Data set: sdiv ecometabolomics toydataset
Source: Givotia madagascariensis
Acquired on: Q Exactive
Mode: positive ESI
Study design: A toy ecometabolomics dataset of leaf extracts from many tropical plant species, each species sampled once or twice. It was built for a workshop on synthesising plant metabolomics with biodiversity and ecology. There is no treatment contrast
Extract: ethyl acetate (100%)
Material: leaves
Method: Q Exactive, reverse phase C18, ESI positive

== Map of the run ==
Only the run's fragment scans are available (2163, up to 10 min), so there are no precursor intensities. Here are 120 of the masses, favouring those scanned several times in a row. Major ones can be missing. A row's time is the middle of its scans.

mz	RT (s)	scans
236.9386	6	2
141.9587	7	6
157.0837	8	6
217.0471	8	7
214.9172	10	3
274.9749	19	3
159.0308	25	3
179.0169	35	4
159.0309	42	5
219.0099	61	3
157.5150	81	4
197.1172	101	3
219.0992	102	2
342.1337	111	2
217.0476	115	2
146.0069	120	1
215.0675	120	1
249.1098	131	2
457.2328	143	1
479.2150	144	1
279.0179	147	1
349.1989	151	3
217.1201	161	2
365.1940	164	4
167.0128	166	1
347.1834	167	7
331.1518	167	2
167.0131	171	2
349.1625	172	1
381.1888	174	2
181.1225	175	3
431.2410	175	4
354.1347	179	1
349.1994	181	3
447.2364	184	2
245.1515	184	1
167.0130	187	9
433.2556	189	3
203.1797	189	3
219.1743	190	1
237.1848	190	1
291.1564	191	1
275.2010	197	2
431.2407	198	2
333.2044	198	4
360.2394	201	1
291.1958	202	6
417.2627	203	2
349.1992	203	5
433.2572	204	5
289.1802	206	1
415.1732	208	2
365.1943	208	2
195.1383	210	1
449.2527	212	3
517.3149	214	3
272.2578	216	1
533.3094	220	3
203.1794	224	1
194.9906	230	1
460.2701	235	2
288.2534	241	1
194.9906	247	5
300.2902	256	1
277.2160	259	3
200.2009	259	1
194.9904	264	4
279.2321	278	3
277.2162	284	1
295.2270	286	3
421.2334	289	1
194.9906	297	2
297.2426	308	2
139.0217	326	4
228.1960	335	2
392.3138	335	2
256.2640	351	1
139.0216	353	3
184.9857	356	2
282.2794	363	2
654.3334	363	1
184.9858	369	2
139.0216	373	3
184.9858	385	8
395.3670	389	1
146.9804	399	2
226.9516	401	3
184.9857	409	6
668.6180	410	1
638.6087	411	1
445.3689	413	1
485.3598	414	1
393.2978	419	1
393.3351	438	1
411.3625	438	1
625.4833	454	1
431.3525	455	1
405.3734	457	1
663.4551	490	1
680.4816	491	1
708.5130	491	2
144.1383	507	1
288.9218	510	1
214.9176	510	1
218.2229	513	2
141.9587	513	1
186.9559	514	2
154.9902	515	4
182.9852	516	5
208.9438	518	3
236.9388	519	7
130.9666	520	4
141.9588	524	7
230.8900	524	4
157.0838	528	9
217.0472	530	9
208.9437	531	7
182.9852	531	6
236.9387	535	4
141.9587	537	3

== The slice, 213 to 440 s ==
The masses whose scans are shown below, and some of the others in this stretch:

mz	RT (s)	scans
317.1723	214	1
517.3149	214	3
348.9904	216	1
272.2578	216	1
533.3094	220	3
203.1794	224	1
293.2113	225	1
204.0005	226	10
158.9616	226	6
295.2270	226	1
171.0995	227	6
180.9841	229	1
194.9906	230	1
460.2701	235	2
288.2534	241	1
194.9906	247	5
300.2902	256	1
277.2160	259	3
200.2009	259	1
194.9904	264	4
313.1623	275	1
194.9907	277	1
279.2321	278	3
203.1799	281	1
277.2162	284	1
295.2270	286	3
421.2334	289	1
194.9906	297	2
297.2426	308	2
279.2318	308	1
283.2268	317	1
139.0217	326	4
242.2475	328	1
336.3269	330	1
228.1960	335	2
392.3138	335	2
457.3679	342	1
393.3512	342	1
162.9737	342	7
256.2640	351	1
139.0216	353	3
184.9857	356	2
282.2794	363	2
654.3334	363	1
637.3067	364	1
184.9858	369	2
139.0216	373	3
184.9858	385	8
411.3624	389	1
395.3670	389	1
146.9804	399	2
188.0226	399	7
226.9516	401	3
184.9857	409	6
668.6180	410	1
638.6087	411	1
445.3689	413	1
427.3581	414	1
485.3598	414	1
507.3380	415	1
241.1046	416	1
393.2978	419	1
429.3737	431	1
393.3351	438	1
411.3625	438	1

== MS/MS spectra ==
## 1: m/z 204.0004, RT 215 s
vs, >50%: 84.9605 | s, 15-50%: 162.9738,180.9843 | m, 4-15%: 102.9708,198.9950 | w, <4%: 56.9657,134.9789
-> Likely inorganic or metal-containing ion. Estimated probability 0.80.

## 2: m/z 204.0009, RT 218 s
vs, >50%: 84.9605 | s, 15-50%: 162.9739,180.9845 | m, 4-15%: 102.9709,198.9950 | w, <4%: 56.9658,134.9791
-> Likely inorganic or metal-containing ion. Estimated probability 0.80.

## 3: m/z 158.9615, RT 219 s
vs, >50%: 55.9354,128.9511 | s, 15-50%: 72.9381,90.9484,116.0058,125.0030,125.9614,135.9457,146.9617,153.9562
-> Likely salt cluster ion. Estimated probability 0.80.

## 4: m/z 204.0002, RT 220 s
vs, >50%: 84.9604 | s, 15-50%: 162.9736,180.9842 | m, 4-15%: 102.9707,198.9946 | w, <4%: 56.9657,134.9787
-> Likely inorganic or metal-containing ion. Estimated probability 0.80.

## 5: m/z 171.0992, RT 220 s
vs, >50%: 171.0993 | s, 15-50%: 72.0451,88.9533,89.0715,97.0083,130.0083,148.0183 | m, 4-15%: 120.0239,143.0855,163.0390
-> No annotation.

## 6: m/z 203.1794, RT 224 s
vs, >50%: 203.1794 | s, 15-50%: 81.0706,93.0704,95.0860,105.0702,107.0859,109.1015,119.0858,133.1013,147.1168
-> Level 4: C15H23+.
Peaks: 203.1794 = C15H23+ precursor | 147.1168 = C11H15+ (C4H8 lost) | 133.1013 = C10H13+ (C5H10 lost) | 119.0858 = C9H11+ (C6H12 lost) | 109.1015 = C8H13+ (C7H10 lost) | 107.0859 = C8H11+ (C7H12 lost) | 105.0702 = C8H9+ (C7H14 lost) | 95.0860 = C7H11+ | 93.0704 = C7H9+ | 81.0706 = C6H9+

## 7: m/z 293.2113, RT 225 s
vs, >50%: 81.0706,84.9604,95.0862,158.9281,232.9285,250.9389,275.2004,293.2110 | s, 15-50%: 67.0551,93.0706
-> Composition C18H29O3+; not identified further. Estimated probability 1.00.
Peaks: 293.2110 = C18H29O3+ precursor | 275.2004 = C18H27O2+ (H2O lost) | 95.0862 = C7H11+ | 93.0706 = C7H9+ | 81.0706 = C6H9+ | 67.0551 = C5H7+

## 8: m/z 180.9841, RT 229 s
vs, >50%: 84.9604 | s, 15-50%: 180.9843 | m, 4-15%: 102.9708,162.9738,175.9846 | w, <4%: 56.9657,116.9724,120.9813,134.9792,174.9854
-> Likely inorganic or metal-containing ion. Estimated probability 0.80.

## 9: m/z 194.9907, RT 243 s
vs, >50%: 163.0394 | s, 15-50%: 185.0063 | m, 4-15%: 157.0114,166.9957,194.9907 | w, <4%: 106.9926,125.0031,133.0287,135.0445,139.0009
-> Likely calcium adduct ion: CaC6H7N2OS+. Estimated probability 0.76.

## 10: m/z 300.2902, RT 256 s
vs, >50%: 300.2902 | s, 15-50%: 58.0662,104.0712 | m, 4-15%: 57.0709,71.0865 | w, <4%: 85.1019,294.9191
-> Composition C18H38NO2+; not identified further. Estimated probability 1.00.
Candidates, with the chance of each: laurcetium, CCCCCCCCCCCC[N+](C)(C)CC(=O)OCC as [M]+: 0.06 | carboxymethyl-dimethyl-tetradecylazanium, CCCCCCCCCCCCCC[N+](C)(C)CC(=O)O as [M+H]+: 0.04 | not listed: 0.90
Peaks: 300.2902 = C18H38NO2+ precursor | 104.0712 = C4H10NO2+ | 85.1019 = C6H13+ | 71.0865 = C5H11+ | 58.0662 = C3H8N+ | 57.0709 = C4H9+

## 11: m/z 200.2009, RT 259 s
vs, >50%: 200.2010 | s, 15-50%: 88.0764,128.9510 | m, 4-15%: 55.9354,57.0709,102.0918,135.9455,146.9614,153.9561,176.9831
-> Composition C12H26NO+; not identified further.

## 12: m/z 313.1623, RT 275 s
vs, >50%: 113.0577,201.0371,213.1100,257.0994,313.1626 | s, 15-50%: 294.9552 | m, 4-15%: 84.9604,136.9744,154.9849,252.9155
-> Ion C14H26NaO6+, likely [M+Na]+ of C14H26O6; structure open. Estimated probability 0.72.
Candidates for C14H26O6 [M+Na]+, with the chance of each: CC(C)(C)OC(=O)OCCCCOC(=O)OC(C)(C)C (in silico): 0.14 | not listed: 0.86
Peaks: 313.1626 = C14H26NaO6+ precursor | 257.0994 = C10H18NaO6+ (C4H8 lost) | 213.1100 = C9H18NaO4+ | 201.0371 = C6H10NaO6+ | 113.0577 = C4H10NaO2+

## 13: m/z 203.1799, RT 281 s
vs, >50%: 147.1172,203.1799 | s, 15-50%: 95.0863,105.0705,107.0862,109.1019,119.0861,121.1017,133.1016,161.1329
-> Formula only (level 4): ion C15H23+; adduct uncertain.
Peaks: 203.1799 = C15H23+ precursor | 161.1329 = C12H17+ (C3H6 lost) | 147.1172 = C11H15+ (C4H8 lost) | 133.1016 = C10H13+ (C5H10 lost) | 121.1017 = C9H13+ (C6H10 lost) | 119.0861 = C9H11+ (C6H12 lost) | 109.1019 = C8H13+ (C7H10 lost) | 107.0862 = C8H11+ (C7H12 lost) | 105.0705 = C8H9+ (C7H14 lost) | 95.0863 = C7H11+

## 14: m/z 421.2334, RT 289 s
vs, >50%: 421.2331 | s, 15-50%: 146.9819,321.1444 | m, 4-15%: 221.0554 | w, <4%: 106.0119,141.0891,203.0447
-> Ion C18H39NaO7P+, likely [M+Na]+ of C18H39O7P; structure open. Estimated probability 1.00.
Candidates for C18H39O7P [M+Na]+, with the chance of each: Tri(butoxyethyl)phosphate, CCCCOCCOP(=O)(OCCOCCCC)OCCOCCCC: 0.17 | not listed: 0.83
Peaks: 421.2331 = C18H39NaO7P+ precursor | 321.1444 = C12H27NaO6P+ | 221.0554 = C6H15NaO5P+ | 203.0447 = C6H13NaO4P+ | 146.9819 = C2H5NaO4P+ | 141.0891 = C6H14NaO2+

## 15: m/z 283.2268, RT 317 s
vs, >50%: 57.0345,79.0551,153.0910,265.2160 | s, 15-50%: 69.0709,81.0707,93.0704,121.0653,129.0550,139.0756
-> Composition C17H31O3+; not identified further. Estimated probability 0.97.
Candidates for C17H30O3 [M+H]+, with the chance of each: 4-hydroxy-5-methyl-2-undecyl-2,3-dihydropyran-6-one, CCCCCCCCCCCC1CC(O)=C(C)C(=O)O1: 0.17 | Listenolide, CCCCCCCCCCCC=C1C(=O)OC(C)C1O: 0.14 | 5-hydroxy-3,4-dimethyl-5-undecylfuran-2-one, CCCCCCCCCCCC1(O)OC(=O)C(C)=C1C: 0.06 | CCCCCCCCCCC1CC(OC)=C(C)C(=O)O1 (in silico): 0.06 | not listed: 0.57
Peaks: 265.2160 = C17H29O2+ (H2O lost) | 153.0910 = C9H13O2+ | 139.0756 = C8H11O2+ | 129.0550 = C6H9O3+ | 121.0653 = C8H9O+ | 93.0704 = C7H9+ | 81.0707 = C6H9+ | 79.0551 = C6H7+ | 69.0709 = C5H9+ | 57.0345 = C3H5O+

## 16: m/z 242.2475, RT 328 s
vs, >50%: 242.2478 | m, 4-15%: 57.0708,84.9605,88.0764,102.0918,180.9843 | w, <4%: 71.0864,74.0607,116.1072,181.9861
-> Ion C15H32NO+, likely [M+H]+ of C15H31NO; structure open. Estimated probability 0.97.
Candidates for C15H31NO [M+H]+, with the chance of each: Pentadecanamide, CCCCCCCCCCCCCCC(N)=O: 0.39 | not listed: 0.61
Peaks: 242.2478 = C15H32NO+ precursor | 116.1072 = C6H14NO+ | 102.0918 = C5H12NO+ | 88.0764 = C4H10NO+ | 74.0607 = C3H8NO+ | 71.0864 = C5H11+ | 57.0708 = C4H9+

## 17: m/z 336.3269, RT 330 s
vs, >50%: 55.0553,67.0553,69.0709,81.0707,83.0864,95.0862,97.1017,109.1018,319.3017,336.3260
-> Composition C22H42NO+; not identified further. Estimated probability 0.99.
Peaks: 336.3260 = C22H42NO+ precursor | 319.3017 = C22H39O+ (NH3 lost) | 109.1018 = C8H13+ | 97.1017 = C7H13+ | 95.0862 = C7H11+ | 83.0864 = C6H11+ | 81.0707 = C6H9+ | 69.0709 = C5H9+ | 67.0553 = C5H7+ | 55.0553 = C4H7+

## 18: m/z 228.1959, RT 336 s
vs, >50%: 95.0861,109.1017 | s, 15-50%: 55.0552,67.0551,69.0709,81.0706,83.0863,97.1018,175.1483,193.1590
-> Composition C13H26NO2+; not identified further. Estimated probability 1.00.
Peaks: 193.1590 = C13H21O+ (H2O + NH3 lost) | 175.1483 = C13H19+ (2 H2O + NH3 lost) | 109.1017 = C8H13+ | 97.1018 = C7H13+ | 95.0861 = C7H11+ | 83.0863 = C6H11+ | 81.0706 = C6H9+ | 69.0709 = C5H9+ | 67.0551 = C5H7+ | 55.0552 = C4H7+

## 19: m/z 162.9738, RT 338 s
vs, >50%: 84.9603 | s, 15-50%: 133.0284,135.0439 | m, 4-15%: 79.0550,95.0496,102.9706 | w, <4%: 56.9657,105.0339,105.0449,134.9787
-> Likely calcium adduct ion: CaC3H7O3S+. Estimated probability 0.60.

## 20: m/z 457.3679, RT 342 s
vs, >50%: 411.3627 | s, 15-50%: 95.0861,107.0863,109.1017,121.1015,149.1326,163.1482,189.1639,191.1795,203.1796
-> Ion C30H49O3+, likely [M+H]+ of C30H48O3; structure open. Estimated probability 0.97.
Peaks: 411.3627 = C29H47O+ (CH2O2 lost) | 203.1796 = C15H23+ | 191.1795 = C14H23+ | 189.1639 = C14H21+ | 163.1482 = C12H19+ | 149.1326 = C11H17+ | 121.1015 = C9H13+ | 109.1017 = C8H13+ | 107.0863 = C8H11+ | 95.0861 = C7H11+

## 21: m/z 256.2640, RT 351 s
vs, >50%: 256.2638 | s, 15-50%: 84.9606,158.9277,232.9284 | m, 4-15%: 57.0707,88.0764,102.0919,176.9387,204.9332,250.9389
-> Composition C16H34NO+; not identified further.

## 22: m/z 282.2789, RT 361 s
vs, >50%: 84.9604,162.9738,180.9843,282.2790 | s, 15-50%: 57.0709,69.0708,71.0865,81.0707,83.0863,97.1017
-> Composition C18H36NO+; not identified further. Estimated probability 0.98.
Peaks: 282.2790 = C18H36NO+ precursor | 97.1017 = C7H13+ | 83.0863 = C6H11+ | 81.0707 = C6H9+ | 71.0865 = C5H11+ | 69.0708 = C5H9+ | 57.0709 = C4H9+

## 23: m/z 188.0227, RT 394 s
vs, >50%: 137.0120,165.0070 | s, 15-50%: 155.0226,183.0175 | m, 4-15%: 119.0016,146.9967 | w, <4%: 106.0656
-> Likely calcium adduct ion: CaC5H10NO4+. Estimated probability 0.95.

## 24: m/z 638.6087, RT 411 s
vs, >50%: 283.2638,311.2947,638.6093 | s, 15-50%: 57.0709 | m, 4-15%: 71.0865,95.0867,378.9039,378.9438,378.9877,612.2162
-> Composition C40H80NO4+; not identified further. Estimated probability 0.95.
Peaks: 638.6093 = C40H80NO4+ precursor | 311.2947 = C20H39O2+ | 283.2638 = C18H35O2+ | 95.0867 = C7H11+ | 71.0865 = C5H11+ | 57.0709 = C4H9+

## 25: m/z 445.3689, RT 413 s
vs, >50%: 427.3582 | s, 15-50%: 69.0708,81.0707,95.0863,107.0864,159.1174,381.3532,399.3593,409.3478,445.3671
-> Composition C29H49O3+; not identified further. Estimated probability 1.00.
Peaks: 445.3671 = C29H49O3+ precursor | 427.3582 = C29H47O2+ (H2O lost) | 409.3478 = C29H45O+ (2 H2O lost) | 381.3532 = C28H45+ (CH2O2 + H2O lost) | 159.1174 = C12H15+ | 107.0864 = C8H11+ | 95.0863 = C7H11+ | 81.0707 = C6H9+ | 69.0708 = C5H9+

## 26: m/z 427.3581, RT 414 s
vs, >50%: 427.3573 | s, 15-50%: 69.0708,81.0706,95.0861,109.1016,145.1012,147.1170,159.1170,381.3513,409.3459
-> Composition C29H47O2+; not identified further. Estimated probability 0.99.
Peaks: 427.3573 = C29H47O2+ precursor | 381.3513 = C28H45+ (CH2O2 lost) | 159.1170 = C12H15+ | 147.1170 = C11H15+ | 145.1012 = C11H13+ | 109.1016 = C8H13+ | 95.0861 = C7H11+ | 81.0706 = C6H9+ | 69.0708 = C5H9+

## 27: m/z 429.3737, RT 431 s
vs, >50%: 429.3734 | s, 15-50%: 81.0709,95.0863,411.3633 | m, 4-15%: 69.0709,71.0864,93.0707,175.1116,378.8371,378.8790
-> Composition C29H49O2+; not identified further. Estimated probability 0.98.
Peaks: 429.3734 = C29H49O2+ precursor | 411.3633 = C29H47O+ (H2O lost) | 175.1116 = C12H15O+ | 95.0863 = C7H11+ | 93.0707 = C7H9+ | 81.0709 = C6H9+ | 71.0864 = C5H11+ | 69.0709 = C5H9+

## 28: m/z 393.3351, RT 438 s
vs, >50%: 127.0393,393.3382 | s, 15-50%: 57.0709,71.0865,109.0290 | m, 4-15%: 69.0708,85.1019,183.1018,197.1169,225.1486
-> Composition C25H45O3+; not identified further. Estimated probability 0.99.
Peaks: 393.3382 = C25H45O3+ precursor | 225.1486 = C13H21O3+ | 183.1018 = C10H15O3+ | 127.0393 = C6H7O3+ | 109.0290 = C6H5O2+ | 85.1019 = C6H13+ | 71.0865 = C5H11+ | 69.0708 = C5H9+ | 57.0709 = C4H9+

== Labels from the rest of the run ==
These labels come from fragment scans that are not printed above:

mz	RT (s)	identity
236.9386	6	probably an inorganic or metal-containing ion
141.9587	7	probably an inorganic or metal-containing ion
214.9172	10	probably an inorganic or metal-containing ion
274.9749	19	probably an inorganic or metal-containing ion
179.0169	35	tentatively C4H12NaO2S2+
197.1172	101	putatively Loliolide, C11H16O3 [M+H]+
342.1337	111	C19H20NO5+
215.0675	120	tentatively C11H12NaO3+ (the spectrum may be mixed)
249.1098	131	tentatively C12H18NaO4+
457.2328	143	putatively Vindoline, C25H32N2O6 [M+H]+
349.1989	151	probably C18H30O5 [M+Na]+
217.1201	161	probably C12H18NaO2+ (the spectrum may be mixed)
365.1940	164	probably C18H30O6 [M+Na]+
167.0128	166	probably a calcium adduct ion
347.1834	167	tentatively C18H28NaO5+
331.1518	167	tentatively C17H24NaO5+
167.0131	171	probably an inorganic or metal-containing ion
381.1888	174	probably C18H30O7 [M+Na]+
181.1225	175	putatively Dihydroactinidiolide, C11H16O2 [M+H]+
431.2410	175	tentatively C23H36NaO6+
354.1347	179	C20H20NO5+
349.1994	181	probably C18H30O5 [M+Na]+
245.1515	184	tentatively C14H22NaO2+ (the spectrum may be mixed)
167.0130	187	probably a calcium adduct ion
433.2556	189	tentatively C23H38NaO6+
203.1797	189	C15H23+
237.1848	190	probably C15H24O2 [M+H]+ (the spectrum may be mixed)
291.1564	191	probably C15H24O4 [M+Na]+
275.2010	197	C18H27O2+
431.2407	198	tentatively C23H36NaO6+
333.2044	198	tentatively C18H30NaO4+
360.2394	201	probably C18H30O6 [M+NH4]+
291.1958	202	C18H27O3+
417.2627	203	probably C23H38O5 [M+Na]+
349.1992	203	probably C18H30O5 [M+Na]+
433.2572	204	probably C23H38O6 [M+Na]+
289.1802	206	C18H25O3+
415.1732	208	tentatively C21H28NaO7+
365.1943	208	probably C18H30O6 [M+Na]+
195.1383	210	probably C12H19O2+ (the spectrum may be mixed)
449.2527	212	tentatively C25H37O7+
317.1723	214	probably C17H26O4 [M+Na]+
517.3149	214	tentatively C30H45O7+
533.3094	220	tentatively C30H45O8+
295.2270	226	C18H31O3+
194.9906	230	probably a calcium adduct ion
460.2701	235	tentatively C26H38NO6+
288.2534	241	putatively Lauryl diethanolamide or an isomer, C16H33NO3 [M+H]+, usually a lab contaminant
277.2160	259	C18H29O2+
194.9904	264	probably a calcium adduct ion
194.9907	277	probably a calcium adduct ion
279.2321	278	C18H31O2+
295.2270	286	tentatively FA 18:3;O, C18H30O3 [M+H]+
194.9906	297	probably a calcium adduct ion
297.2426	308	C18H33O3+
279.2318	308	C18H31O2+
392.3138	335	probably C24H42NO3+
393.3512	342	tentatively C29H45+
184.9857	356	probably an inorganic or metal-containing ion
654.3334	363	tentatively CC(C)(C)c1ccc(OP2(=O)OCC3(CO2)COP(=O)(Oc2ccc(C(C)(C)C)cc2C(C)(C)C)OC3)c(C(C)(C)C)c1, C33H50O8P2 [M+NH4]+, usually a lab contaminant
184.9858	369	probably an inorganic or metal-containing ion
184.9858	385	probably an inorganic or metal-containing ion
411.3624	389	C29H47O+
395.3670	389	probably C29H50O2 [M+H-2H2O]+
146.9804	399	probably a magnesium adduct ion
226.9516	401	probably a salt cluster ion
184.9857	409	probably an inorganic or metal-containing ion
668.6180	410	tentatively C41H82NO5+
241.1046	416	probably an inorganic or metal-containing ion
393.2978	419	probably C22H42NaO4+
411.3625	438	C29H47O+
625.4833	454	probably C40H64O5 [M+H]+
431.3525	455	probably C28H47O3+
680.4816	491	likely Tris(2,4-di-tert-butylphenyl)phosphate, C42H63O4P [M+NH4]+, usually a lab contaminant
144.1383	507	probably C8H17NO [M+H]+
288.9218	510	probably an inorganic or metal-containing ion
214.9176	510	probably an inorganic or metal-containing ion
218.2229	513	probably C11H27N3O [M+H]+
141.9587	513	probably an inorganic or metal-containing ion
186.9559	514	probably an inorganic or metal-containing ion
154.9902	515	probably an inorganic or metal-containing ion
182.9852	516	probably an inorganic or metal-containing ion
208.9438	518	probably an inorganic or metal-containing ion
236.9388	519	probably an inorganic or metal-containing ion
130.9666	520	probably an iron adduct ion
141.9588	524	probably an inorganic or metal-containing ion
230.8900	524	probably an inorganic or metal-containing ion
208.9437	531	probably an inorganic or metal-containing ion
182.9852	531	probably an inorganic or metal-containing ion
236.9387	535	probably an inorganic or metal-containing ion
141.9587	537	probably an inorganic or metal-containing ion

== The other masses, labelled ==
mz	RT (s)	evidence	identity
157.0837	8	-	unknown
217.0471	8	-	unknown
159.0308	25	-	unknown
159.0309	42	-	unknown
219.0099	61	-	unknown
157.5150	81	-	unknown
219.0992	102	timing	probably [M+Na]+ of the molecule that gives 197.1172 (putatively Loliolide)
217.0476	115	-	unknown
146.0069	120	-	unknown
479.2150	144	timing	probably [M+Na]+ of the molecule that gives 457.2328 (putatively Vindoline)
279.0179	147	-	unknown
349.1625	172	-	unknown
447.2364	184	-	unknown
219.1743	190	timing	probably [M+H-H2O]+ of the molecule that gives 237.1848 (C15H24O2)
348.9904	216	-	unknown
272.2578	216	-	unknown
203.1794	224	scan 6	C15H23+
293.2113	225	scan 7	C18H29O3+
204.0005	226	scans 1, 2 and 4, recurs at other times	probably an inorganic or metal-containing ion (perhaps background, or a peak's tail)
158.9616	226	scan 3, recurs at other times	probably a salt cluster ion (perhaps background, or a peak's tail)
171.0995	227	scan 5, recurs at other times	unknown (perhaps background, or a peak's tail)
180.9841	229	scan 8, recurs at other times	probably an inorganic or metal-containing ion (perhaps background, or a peak's tail)
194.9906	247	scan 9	probably a calcium adduct ion
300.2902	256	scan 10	C18H38NO2+
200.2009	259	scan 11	probably C12H26NO+
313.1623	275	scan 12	probably C14H26O6 [M+Na]+
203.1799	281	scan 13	C15H23+
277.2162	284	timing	probably [M+H-H2O]+ of the molecule that gives 295.2270 (tentatively FA 18:3;O)
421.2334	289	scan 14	probably C18H39O7P [M+Na]+
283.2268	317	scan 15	C17H31O3+
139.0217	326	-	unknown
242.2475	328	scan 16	probably C15H31NO [M+H]+
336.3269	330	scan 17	C22H42NO+
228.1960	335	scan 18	C13H26NO2+
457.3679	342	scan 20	probably C30H48O3 [M+H]+
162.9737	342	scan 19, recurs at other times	probably a calcium adduct ion (perhaps background, or a peak's tail)
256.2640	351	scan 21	probably C16H34NO+
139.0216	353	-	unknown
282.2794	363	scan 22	C18H36NO+
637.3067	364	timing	probably [M+H]+ of the molecule that gives 654.3334 (C33H50O8P2), usually a lab contaminant
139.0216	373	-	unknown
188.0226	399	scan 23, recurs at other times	probably a calcium adduct ion (perhaps background, or a peak's tail)
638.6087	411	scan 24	C40H80NO4+
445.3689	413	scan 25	C29H49O3+
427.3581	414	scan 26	C29H47O2+
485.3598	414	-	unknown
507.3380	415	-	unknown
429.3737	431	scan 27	C29H49O2+
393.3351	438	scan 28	C25H45O3+
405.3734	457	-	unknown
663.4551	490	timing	probably [M+H]+ of the molecule that gives 680.4816 (likely Tris(2,4-di-tert-butylphenyl)phosphate), usually a lab contaminant
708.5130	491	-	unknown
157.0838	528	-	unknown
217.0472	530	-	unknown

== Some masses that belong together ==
- At 101 s, 2 masses probably come from one molecule, putatively Loliolide (C11H16O3): 197.1172 [M+H]+ and 219.0992 [M+Na]+.
- At 143 s, 2 masses probably come from one molecule, putatively Vindoline (C25H32N2O6): 457.2328 [M+H]+ and 479.2150 [M+Na]+.
- At 190 s, 2 masses probably come from one molecule, C15H24O2: 237.1848 [M+H]+ and 219.1743 [M+H-H2O]+.
- At 286 s, 2 masses probably come from one molecule, tentatively FA 18:3;O (C18H30O3): 295.2270 [M+H]+ and 277.2162 [M+H-H2O]+.
- At 363 s, 2 masses probably come from one molecule, tentatively CC(C)(C)c1ccc(OP2(=O)OCC3(CO2)COP(=O)(Oc2ccc(C(C)(C)C)cc2C(C)(C)C)OC3)c(C(C)(C)C)c1 (C33H50O8P2), usually a lab contaminant: 654.3334 [M+NH4]+ and 637.3067 [M+H]+.
- At 491 s, 2 masses probably come from one molecule, likely Tris(2,4-di-tert-butylphenyl)phosphate (C42H63O4P), usually a lab contaminant: 680.4816 [M+NH4]+ and 663.4551 [M+H]+.